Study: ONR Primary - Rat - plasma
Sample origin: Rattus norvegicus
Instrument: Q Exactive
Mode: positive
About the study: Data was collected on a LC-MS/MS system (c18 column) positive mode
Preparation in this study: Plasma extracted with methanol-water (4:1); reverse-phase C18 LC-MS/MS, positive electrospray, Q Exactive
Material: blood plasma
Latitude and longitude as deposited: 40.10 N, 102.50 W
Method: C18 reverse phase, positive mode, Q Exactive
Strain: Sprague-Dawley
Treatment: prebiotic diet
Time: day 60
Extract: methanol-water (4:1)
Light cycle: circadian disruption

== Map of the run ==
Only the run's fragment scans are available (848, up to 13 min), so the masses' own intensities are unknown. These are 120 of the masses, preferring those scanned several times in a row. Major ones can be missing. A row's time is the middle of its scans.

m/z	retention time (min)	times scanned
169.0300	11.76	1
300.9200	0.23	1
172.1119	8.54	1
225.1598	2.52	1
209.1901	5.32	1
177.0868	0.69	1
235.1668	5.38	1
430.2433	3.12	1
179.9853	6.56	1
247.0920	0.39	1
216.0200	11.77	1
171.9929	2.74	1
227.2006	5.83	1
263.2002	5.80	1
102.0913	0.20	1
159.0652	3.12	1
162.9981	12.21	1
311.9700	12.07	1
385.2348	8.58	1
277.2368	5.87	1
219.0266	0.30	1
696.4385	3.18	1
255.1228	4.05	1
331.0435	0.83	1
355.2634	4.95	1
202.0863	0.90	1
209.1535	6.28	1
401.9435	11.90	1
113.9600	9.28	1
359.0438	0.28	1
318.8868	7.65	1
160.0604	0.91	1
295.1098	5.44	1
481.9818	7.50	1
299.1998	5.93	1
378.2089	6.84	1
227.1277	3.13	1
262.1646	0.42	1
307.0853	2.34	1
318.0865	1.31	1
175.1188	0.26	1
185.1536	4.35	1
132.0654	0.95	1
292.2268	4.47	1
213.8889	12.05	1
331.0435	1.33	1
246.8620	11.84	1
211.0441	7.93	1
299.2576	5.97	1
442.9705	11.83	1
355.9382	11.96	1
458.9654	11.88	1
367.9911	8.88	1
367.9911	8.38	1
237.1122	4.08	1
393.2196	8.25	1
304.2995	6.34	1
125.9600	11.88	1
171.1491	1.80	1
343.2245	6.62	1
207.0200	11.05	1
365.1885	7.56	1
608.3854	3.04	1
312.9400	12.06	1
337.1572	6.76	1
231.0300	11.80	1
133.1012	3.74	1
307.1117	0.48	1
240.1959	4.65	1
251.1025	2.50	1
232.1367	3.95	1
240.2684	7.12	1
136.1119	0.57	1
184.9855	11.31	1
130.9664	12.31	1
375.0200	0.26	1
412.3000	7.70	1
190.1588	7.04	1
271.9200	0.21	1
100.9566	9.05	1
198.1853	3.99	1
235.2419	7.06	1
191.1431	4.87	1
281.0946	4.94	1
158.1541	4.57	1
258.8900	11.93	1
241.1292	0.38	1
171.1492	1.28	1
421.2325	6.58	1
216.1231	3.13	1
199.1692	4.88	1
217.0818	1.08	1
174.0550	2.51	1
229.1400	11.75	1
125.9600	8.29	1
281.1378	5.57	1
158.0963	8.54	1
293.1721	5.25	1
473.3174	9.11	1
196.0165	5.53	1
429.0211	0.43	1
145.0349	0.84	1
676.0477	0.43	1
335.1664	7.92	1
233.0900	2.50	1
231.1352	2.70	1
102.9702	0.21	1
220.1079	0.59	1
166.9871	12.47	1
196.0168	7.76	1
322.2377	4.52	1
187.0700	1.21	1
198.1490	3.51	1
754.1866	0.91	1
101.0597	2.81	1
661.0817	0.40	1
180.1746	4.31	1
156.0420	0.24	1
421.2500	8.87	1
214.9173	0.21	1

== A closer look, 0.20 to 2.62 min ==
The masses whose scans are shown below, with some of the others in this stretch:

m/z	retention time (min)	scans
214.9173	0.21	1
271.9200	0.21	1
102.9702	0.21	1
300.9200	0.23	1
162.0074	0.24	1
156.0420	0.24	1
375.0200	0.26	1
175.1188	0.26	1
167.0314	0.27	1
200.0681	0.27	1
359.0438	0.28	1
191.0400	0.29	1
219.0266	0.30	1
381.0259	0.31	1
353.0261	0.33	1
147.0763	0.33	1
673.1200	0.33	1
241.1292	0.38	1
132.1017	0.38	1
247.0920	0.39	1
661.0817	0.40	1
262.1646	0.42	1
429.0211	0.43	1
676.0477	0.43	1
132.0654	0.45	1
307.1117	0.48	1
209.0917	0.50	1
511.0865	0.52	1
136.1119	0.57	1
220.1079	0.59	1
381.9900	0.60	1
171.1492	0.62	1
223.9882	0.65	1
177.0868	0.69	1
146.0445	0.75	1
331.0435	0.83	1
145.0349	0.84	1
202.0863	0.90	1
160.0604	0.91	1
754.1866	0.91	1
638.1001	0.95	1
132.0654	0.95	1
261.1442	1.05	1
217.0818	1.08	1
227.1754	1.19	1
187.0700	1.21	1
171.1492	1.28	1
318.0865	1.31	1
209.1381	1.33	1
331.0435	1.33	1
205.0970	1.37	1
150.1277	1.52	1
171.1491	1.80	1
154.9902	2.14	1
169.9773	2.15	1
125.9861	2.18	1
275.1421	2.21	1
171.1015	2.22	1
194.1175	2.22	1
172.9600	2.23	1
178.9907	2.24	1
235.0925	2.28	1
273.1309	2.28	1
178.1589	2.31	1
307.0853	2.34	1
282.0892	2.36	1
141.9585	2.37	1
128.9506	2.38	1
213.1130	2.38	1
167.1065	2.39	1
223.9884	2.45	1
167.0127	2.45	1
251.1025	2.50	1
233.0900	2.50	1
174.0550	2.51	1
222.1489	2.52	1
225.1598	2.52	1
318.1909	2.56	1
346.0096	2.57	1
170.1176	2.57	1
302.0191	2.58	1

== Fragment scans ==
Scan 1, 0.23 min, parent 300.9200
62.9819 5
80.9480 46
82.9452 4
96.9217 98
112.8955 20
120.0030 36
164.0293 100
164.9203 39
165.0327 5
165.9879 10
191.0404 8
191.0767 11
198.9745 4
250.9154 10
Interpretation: Reads as inorganic or metal-containing ion. Confidence 0.65.

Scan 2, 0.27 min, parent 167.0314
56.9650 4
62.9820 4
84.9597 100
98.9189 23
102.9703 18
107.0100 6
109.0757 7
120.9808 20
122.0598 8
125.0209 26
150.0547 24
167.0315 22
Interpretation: Reads as inorganic or metal-containing ion. Confidence 0.65.

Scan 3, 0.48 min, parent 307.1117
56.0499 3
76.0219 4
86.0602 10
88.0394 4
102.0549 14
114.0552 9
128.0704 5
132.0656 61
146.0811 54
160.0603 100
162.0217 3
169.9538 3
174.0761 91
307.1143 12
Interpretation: No formula scored well. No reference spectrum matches.

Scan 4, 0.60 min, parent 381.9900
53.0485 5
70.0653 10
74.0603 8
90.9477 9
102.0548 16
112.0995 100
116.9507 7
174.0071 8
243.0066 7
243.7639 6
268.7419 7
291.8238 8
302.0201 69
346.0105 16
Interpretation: No formula scored well. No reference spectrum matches.

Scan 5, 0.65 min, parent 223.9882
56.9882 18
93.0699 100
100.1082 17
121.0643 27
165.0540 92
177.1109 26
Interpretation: No formula scored well. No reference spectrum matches.

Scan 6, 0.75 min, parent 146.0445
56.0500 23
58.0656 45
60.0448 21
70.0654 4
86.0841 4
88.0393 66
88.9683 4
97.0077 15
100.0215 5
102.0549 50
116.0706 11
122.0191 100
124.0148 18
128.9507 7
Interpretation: Tentative composition C5H8NO4+. Confidence 0.62.
Peak formulas, by exact mass:
  102.0549 C4H8NO2+ (loss of CO2)
  88.0393 C3H6NO2+ (loss of C2H2O2)
  60.0448 C2H6NO+ (loss of C3H2O3)
  58.0656 C3H8N+ (loss of C2O4)
  56.0500 C3H6N+ (loss of C2H2O4)

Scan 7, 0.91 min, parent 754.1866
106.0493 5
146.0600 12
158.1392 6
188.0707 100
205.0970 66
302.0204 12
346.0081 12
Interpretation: Candidate ion formulas, none certain: C34H38NNaO15P+ 0.12. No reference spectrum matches.

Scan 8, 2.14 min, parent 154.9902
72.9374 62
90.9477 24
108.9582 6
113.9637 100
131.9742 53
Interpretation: Reads as inorganic or metal-containing ion. Confidence 0.80.

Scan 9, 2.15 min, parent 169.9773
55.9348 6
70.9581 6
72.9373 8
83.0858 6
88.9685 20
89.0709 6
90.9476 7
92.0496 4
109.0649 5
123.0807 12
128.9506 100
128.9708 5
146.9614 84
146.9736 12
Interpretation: Reads as inorganic or metal-containing ion. Confidence 0.80.

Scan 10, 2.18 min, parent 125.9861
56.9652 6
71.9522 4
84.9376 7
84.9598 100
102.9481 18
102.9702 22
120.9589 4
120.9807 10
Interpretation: Reads as inorganic or metal-containing ion. Confidence 0.80.

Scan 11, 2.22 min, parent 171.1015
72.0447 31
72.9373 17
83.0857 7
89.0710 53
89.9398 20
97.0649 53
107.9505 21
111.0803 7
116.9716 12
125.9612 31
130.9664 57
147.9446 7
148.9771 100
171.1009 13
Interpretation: Composition C9H15O3+; not identified further. This scan alone may not settle the call. Much of the strong signal is not assigned to this ion.

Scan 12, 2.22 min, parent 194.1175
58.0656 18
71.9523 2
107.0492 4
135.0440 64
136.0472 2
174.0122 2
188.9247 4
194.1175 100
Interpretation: [M]+ of C11H16NO2; a weak lead is (4-carboxyphenyl)methyl-trimethylazanium, C[N+](C)(C)Cc1ccc(C(=O)O)cc1 or something close to it. Confidence 0.52.
Peak formulas, by exact mass:
  194.1175 C11H16NO2+ precursor
  135.0440 C8H7O2+ (loss of C3H9N)
  107.0492 C7H7O+ (loss of C4H9NO)
  58.0656 C3H8N+
Structure candidates for C11H16NO2 [M]+, most likely first:
  (4-carboxyphenyl)methyl-trimethylazanium, C[N+](C)(C)Cc1ccc(C(=O)O)cc1, p=0.41
  (3-carboxyphenyl)methyl-trimethylazanium, C[N+](C)(C)Cc1cccc(C(=O)O)c1, p=0.06
  other, p=0.53

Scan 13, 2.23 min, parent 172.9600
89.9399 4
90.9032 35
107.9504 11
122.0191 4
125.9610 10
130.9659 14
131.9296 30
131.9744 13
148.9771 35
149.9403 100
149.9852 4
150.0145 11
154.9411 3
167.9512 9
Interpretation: Reads as inorganic or metal-containing ion. Confidence 0.80.

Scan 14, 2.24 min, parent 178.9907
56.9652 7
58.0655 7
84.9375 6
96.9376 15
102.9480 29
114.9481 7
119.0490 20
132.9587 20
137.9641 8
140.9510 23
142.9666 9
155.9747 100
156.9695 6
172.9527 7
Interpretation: Reads as inorganic or metal-containing ion. Confidence 0.80.

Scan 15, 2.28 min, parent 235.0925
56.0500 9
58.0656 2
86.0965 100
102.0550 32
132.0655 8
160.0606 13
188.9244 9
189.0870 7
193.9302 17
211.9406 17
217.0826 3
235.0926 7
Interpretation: [M+H]+ of C8H14N2O6; best candidate, uncertain: Ethylenediaminetriacetic acid, O=C(O)CNCCN(CC(=O)O)CC(=O)O. Confidence 0.64. Class: Carboxylic acids and derivatives.
Peak formulas, by exact mass:
  235.0926 C8H15N2O6+ precursor
  189.0870 C7H13N2O4+ (loss of CH2O2)
  160.0606 C6H10NO4+ (loss of C2H5NO2)
  132.0655 C5H10NO3+
  102.0550 C4H8NO2+
  86.0965 C5H12N+
  56.0500 C3H6N+
Structure candidates for C8H14N2O6 [M+H]+, most likely first:
  Ethylenediaminetriacetic acid, O=C(O)CNCCN(CC(=O)O)CC(=O)O, p=0.64
  other, p=0.36

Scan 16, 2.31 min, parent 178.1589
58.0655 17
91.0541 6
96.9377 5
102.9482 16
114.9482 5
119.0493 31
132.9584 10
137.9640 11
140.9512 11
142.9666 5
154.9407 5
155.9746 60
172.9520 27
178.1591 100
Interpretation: Tentative composition C12H20N+. This spectrum alone may not be enough to confirm it.

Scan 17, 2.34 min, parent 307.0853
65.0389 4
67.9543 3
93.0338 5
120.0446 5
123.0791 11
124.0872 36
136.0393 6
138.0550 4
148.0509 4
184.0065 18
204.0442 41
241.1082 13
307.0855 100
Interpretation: Likely Cc1cc(C)nc(NS(=O)(=O)c2ccc(NC=O)cc2)n1 (C13H14N4O3S, [M+H]+). Confidence 0.73. Class: Benzene and substituted derivatives.
Peak formulas, by exact mass:
  307.0855 C13H15N4O3S+ precursor
  241.1082 C13H13N4O+ (loss of H2O2S)
  204.0442 C6H10N3O3S+
  184.0065 C7H6NO3S+ (*S(=O)(=O)c1ccc(NC=O)cc1)
  148.0509 C7H6N3O+
  138.0550 C7H8NO2+
  136.0393 C7H6NO2+
  124.0872 C6H10N3+ (*Nc1nc(C)cc(C)n1)
  123.0791 C6H9N3+•
  120.0446 C7H6NO+ (*c1ccc(NC=O)cc1)
  93.0338 C6H5O+
  65.0389 C5H5+
Structure candidates for C13H14N4O3S [M+H]+, most likely first:
  Cc1cc(C)nc(NS(=O)(=O)c2ccc(NC=O)cc2)n1, p=0.73
  other, p=0.27

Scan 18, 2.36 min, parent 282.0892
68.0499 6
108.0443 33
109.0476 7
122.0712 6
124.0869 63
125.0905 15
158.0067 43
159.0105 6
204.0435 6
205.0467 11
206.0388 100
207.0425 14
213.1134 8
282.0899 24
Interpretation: No formula scored well. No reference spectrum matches.

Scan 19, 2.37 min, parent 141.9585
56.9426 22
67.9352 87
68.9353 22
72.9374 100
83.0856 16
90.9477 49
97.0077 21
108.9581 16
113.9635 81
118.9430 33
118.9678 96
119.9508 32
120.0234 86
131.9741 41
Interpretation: Reads as inorganic or metal-containing ion. Confidence 0.80.

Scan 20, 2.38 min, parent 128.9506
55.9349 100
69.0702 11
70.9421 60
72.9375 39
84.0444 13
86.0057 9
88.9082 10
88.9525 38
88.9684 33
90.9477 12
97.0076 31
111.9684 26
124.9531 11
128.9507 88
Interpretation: Reads as inorganic or metal-containing ion. Confidence 0.80.

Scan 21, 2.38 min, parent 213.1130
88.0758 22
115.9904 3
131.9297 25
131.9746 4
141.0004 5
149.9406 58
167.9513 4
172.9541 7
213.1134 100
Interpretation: Reads as inorganic or metal-containing ion. This scan alone may not settle the call. Confidence 0.78.

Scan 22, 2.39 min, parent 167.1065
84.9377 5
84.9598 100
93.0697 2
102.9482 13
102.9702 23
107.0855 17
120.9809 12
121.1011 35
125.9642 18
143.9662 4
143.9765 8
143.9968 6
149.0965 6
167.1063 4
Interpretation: Tentative composition C10H15O2+. This spectrum alone may not be enough to confirm it. Much of the strong signal is not assigned to this ion.

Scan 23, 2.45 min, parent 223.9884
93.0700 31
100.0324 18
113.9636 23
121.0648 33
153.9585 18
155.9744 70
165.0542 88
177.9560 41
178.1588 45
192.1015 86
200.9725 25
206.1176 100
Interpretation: No formula scored well. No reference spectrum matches.

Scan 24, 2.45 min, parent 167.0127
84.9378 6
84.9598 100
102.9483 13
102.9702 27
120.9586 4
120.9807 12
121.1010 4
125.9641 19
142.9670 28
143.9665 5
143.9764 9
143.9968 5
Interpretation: Reads as inorganic or metal-containing ion. Confidence 0.80.

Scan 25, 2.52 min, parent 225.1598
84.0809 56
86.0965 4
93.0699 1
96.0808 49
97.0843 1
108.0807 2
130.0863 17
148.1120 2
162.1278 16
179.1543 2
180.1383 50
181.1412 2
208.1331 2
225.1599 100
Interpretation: [M+H]+ of C12H20N2O2; best candidate, uncertain: 2-amino-6-(2,5-dimethylpyrrol-1-yl)hexanoic acid, Cc1ccc(C)n1CCCCC(N)C(=O)O. Confidence 0.70. Class: Carboxylic acids and derivatives.
Peak formulas, by exact mass:
  225.1599 C12H21N2O2+ precursor
  180.1383 C11H18NO+ (loss of CH3NO)
  162.1278 C11H16N+ (loss of CH5NO2)
  130.0863 C6H12NO2+ (loss of C6H9N)
  108.0807 C7H10N+
  96.0808 C6H10N+
  86.0965 C5H12N+
  84.0809 C5H10N+
Structure candidates for C12H20N2O2 [M+H]+, most likely first:
  2-amino-6-(2,5-dimethylpyrrol-1-yl)hexanoic acid, Cc1ccc(C)n1CCCCC(N)C(=O)O, p=0.70
  other, p=0.30

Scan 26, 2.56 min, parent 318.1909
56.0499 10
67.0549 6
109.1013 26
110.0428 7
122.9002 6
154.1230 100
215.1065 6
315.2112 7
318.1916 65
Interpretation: Candidate ion formulas, none certain: C15H28NO6+ 0.77. If right, neutral C15H27NO6, [M+H]+. If C15H28NO6+: fragment formulas: 215.1065 C14H15O2+, 154.1230 C9H16NO+, 109.1013 C8H13+, 67.0549 C5H7+, 56.0499 C3H6N+. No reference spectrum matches.

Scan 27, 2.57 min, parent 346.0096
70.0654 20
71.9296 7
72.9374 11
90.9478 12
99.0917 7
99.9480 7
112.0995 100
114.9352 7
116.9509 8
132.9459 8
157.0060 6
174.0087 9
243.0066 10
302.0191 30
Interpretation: Probably not a sample metabolite as such: iron adduct ion, FeC10H14N2O8+. Confidence 0.67.

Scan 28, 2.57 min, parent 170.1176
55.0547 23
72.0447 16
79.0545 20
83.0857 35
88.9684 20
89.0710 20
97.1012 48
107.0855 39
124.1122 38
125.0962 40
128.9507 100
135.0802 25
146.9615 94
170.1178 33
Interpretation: Composition C9H16NO2+; not identified further. Confidence 0.99.
Peak formulas, by exact mass:
  170.1178 C9H16NO2+ precursor
  135.0802 C9H11O+ (loss of H2O + NH3)
  125.0962 C8H13O+ (loss of CH3NO)
  124.1122 C8H14N+ (loss of CH2O2)
  107.0855 C8H11+ (loss of CH5NO2)
  97.1012 C7H13+ (loss of C2H3NO2)
  83.0857 C6H11+ (loss of C3H5NO2)
  79.0545 C6H7+ (loss of C3H9NO2)
  72.0447 C3H6NO+ (loss of C6H10O)
  55.0547 C4H7+

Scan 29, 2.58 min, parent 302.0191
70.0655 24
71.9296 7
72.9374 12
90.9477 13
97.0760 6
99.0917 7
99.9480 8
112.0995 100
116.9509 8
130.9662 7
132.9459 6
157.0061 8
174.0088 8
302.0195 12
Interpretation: No formula scored well. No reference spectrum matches.

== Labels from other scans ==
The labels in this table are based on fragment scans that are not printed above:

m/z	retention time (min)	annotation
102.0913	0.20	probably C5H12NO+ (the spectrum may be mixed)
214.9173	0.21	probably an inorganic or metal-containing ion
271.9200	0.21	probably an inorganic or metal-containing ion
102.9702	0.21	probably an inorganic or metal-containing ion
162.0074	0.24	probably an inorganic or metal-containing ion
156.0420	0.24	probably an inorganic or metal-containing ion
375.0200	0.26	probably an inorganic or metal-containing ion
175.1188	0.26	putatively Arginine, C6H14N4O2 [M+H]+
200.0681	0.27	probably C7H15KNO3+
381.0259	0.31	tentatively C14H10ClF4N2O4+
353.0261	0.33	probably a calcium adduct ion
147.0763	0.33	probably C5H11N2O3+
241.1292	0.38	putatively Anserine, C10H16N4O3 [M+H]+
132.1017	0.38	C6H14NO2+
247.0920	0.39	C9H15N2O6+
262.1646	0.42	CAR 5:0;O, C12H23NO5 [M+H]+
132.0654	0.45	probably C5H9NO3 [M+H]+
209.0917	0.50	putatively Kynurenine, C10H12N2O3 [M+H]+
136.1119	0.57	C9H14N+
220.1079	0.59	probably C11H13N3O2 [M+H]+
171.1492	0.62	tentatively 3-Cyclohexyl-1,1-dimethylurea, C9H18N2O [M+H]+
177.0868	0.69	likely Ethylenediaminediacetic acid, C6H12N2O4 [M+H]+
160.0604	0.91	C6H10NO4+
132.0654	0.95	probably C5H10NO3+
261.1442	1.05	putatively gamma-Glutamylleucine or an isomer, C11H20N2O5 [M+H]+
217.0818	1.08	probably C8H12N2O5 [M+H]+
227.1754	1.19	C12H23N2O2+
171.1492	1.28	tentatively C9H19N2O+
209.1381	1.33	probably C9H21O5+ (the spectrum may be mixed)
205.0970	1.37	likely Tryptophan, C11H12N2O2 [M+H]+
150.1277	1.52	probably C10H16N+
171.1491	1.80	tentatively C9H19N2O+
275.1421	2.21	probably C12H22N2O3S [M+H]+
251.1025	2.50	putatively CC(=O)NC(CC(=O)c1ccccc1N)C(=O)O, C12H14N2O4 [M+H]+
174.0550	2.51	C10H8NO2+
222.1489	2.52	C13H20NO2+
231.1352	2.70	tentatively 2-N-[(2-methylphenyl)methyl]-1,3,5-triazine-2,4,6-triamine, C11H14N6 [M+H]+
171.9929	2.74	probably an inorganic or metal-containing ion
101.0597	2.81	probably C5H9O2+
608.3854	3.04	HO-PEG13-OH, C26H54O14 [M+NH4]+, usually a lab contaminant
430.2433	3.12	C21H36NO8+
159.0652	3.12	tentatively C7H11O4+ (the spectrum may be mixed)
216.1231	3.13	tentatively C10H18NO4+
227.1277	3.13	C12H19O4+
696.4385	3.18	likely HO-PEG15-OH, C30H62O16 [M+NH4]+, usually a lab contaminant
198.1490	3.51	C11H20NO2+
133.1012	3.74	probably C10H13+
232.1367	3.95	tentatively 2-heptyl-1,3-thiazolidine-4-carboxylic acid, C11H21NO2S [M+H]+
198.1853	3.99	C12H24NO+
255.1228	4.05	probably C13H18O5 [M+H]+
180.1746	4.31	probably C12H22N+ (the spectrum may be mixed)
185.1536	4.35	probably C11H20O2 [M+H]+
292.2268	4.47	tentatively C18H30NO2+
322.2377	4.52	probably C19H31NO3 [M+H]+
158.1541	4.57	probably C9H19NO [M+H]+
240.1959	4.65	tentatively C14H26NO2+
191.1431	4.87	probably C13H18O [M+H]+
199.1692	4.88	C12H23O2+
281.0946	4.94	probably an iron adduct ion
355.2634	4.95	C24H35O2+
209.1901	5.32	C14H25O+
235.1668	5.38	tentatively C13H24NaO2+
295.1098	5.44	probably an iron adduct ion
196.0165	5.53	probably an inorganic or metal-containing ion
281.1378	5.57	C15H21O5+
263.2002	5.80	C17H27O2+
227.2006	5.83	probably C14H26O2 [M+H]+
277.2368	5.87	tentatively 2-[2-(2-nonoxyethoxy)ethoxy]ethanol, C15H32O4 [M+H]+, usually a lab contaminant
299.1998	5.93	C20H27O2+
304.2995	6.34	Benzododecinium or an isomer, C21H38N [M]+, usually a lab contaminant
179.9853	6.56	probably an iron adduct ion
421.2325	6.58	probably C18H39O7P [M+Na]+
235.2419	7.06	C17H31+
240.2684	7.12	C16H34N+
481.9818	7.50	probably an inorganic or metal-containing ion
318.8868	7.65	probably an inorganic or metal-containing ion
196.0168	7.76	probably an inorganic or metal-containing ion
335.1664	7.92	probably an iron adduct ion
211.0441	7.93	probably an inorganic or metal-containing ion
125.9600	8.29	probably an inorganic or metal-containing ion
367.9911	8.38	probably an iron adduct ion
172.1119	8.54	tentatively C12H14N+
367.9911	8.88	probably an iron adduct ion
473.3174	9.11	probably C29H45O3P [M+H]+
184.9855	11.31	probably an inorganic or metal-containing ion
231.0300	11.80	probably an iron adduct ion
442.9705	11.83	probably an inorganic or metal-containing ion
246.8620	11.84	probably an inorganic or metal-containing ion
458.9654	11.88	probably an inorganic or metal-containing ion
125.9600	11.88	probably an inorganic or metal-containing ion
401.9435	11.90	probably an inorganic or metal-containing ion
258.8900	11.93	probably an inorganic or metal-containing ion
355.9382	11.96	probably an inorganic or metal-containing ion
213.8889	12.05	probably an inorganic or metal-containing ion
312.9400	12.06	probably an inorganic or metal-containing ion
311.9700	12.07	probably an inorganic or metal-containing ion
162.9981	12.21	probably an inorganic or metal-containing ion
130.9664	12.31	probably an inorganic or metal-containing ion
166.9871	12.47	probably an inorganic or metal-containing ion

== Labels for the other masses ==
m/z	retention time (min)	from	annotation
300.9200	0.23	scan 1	probably an inorganic or metal-containing ion
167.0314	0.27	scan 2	probably an inorganic or metal-containing ion
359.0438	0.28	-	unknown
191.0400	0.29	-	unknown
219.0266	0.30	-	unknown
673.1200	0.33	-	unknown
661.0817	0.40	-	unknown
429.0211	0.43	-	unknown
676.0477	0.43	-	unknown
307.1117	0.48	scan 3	unknown
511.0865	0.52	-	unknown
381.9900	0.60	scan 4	unknown
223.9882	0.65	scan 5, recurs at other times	unknown (perhaps background, or a peak's tail)
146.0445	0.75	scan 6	tentatively C5H8NO4+
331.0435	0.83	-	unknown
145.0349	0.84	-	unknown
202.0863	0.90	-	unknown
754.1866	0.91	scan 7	unknown
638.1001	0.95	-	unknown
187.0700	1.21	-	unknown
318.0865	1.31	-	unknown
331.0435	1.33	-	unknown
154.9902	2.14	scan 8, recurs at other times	probably an inorganic or metal-containing ion (perhaps background, or a peak's tail)
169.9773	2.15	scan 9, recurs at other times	probably an inorganic or metal-containing ion (perhaps background, or a peak's tail)
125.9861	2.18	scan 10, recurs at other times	probably an inorganic or metal-containing ion (perhaps background, or a peak's tail)
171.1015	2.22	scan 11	probably C9H15O3+ (the spectrum may be mixed)
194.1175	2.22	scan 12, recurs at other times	tentatively (4-carboxyphenyl)methyl-trimethylazanium or an isomer, C11H16NO2 [M]+, usually a lab contaminant (perhaps background, or a peak's tail)
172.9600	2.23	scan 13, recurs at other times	probably an inorganic or metal-containing ion (perhaps background, or a peak's tail)
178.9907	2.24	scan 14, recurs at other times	probably an inorganic or metal-containing ion (perhaps background, or a peak's tail)
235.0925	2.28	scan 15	tentatively Ethylenediaminetriacetic acid, C8H14N2O6 [M+H]+
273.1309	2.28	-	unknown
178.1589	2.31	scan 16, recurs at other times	tentatively C12H20N+ (perhaps background, or a peak's tail)
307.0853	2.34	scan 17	likely Cc1cc(C)nc(NS(=O)(=O)c2ccc(NC=O)cc2)n1, C13H14N4O3S [M+H]+
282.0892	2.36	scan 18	unknown
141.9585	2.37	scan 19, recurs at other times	probably an inorganic or metal-containing ion (perhaps background, or a peak's tail)
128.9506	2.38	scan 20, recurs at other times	probably an inorganic or metal-containing ion (perhaps background, or a peak's tail)
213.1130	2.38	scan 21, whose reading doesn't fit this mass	unknown
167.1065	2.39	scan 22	tentatively C10H15O2+ (the spectrum may be mixed)
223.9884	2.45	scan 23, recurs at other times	unknown (perhaps background, or a peak's tail)
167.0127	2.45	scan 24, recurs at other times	probably an inorganic or metal-containing ion (perhaps background, or a peak's tail)
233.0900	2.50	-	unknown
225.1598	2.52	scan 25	tentatively 2-amino-6-(2,5-dimethylpyrrol-1-yl)hexanoic acid, C12H20N2O2 [M+H]+
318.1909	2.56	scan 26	unknown
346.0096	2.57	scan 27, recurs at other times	probably an iron adduct ion (perhaps background, or a peak's tail)
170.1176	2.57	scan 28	C9H16NO2+
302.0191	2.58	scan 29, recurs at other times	unknown (perhaps background, or a peak's tail)
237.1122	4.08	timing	probably [M+H-H2O]+ of the molecule that gives 255.1228 (C13H18O5)
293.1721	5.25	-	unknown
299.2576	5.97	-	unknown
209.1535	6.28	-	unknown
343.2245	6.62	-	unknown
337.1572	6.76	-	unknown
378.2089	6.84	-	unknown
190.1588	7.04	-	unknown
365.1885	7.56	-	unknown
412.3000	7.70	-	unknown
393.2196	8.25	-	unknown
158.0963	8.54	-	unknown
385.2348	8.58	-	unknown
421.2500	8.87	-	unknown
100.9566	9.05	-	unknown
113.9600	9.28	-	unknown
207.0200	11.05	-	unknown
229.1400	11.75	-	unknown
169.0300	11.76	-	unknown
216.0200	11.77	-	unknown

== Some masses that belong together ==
- At 4.05 min, 2 masses probably come from one molecule, C13H18O5: 255.1228 [M+H]+ and 237.1122 [M+H-H2O]+.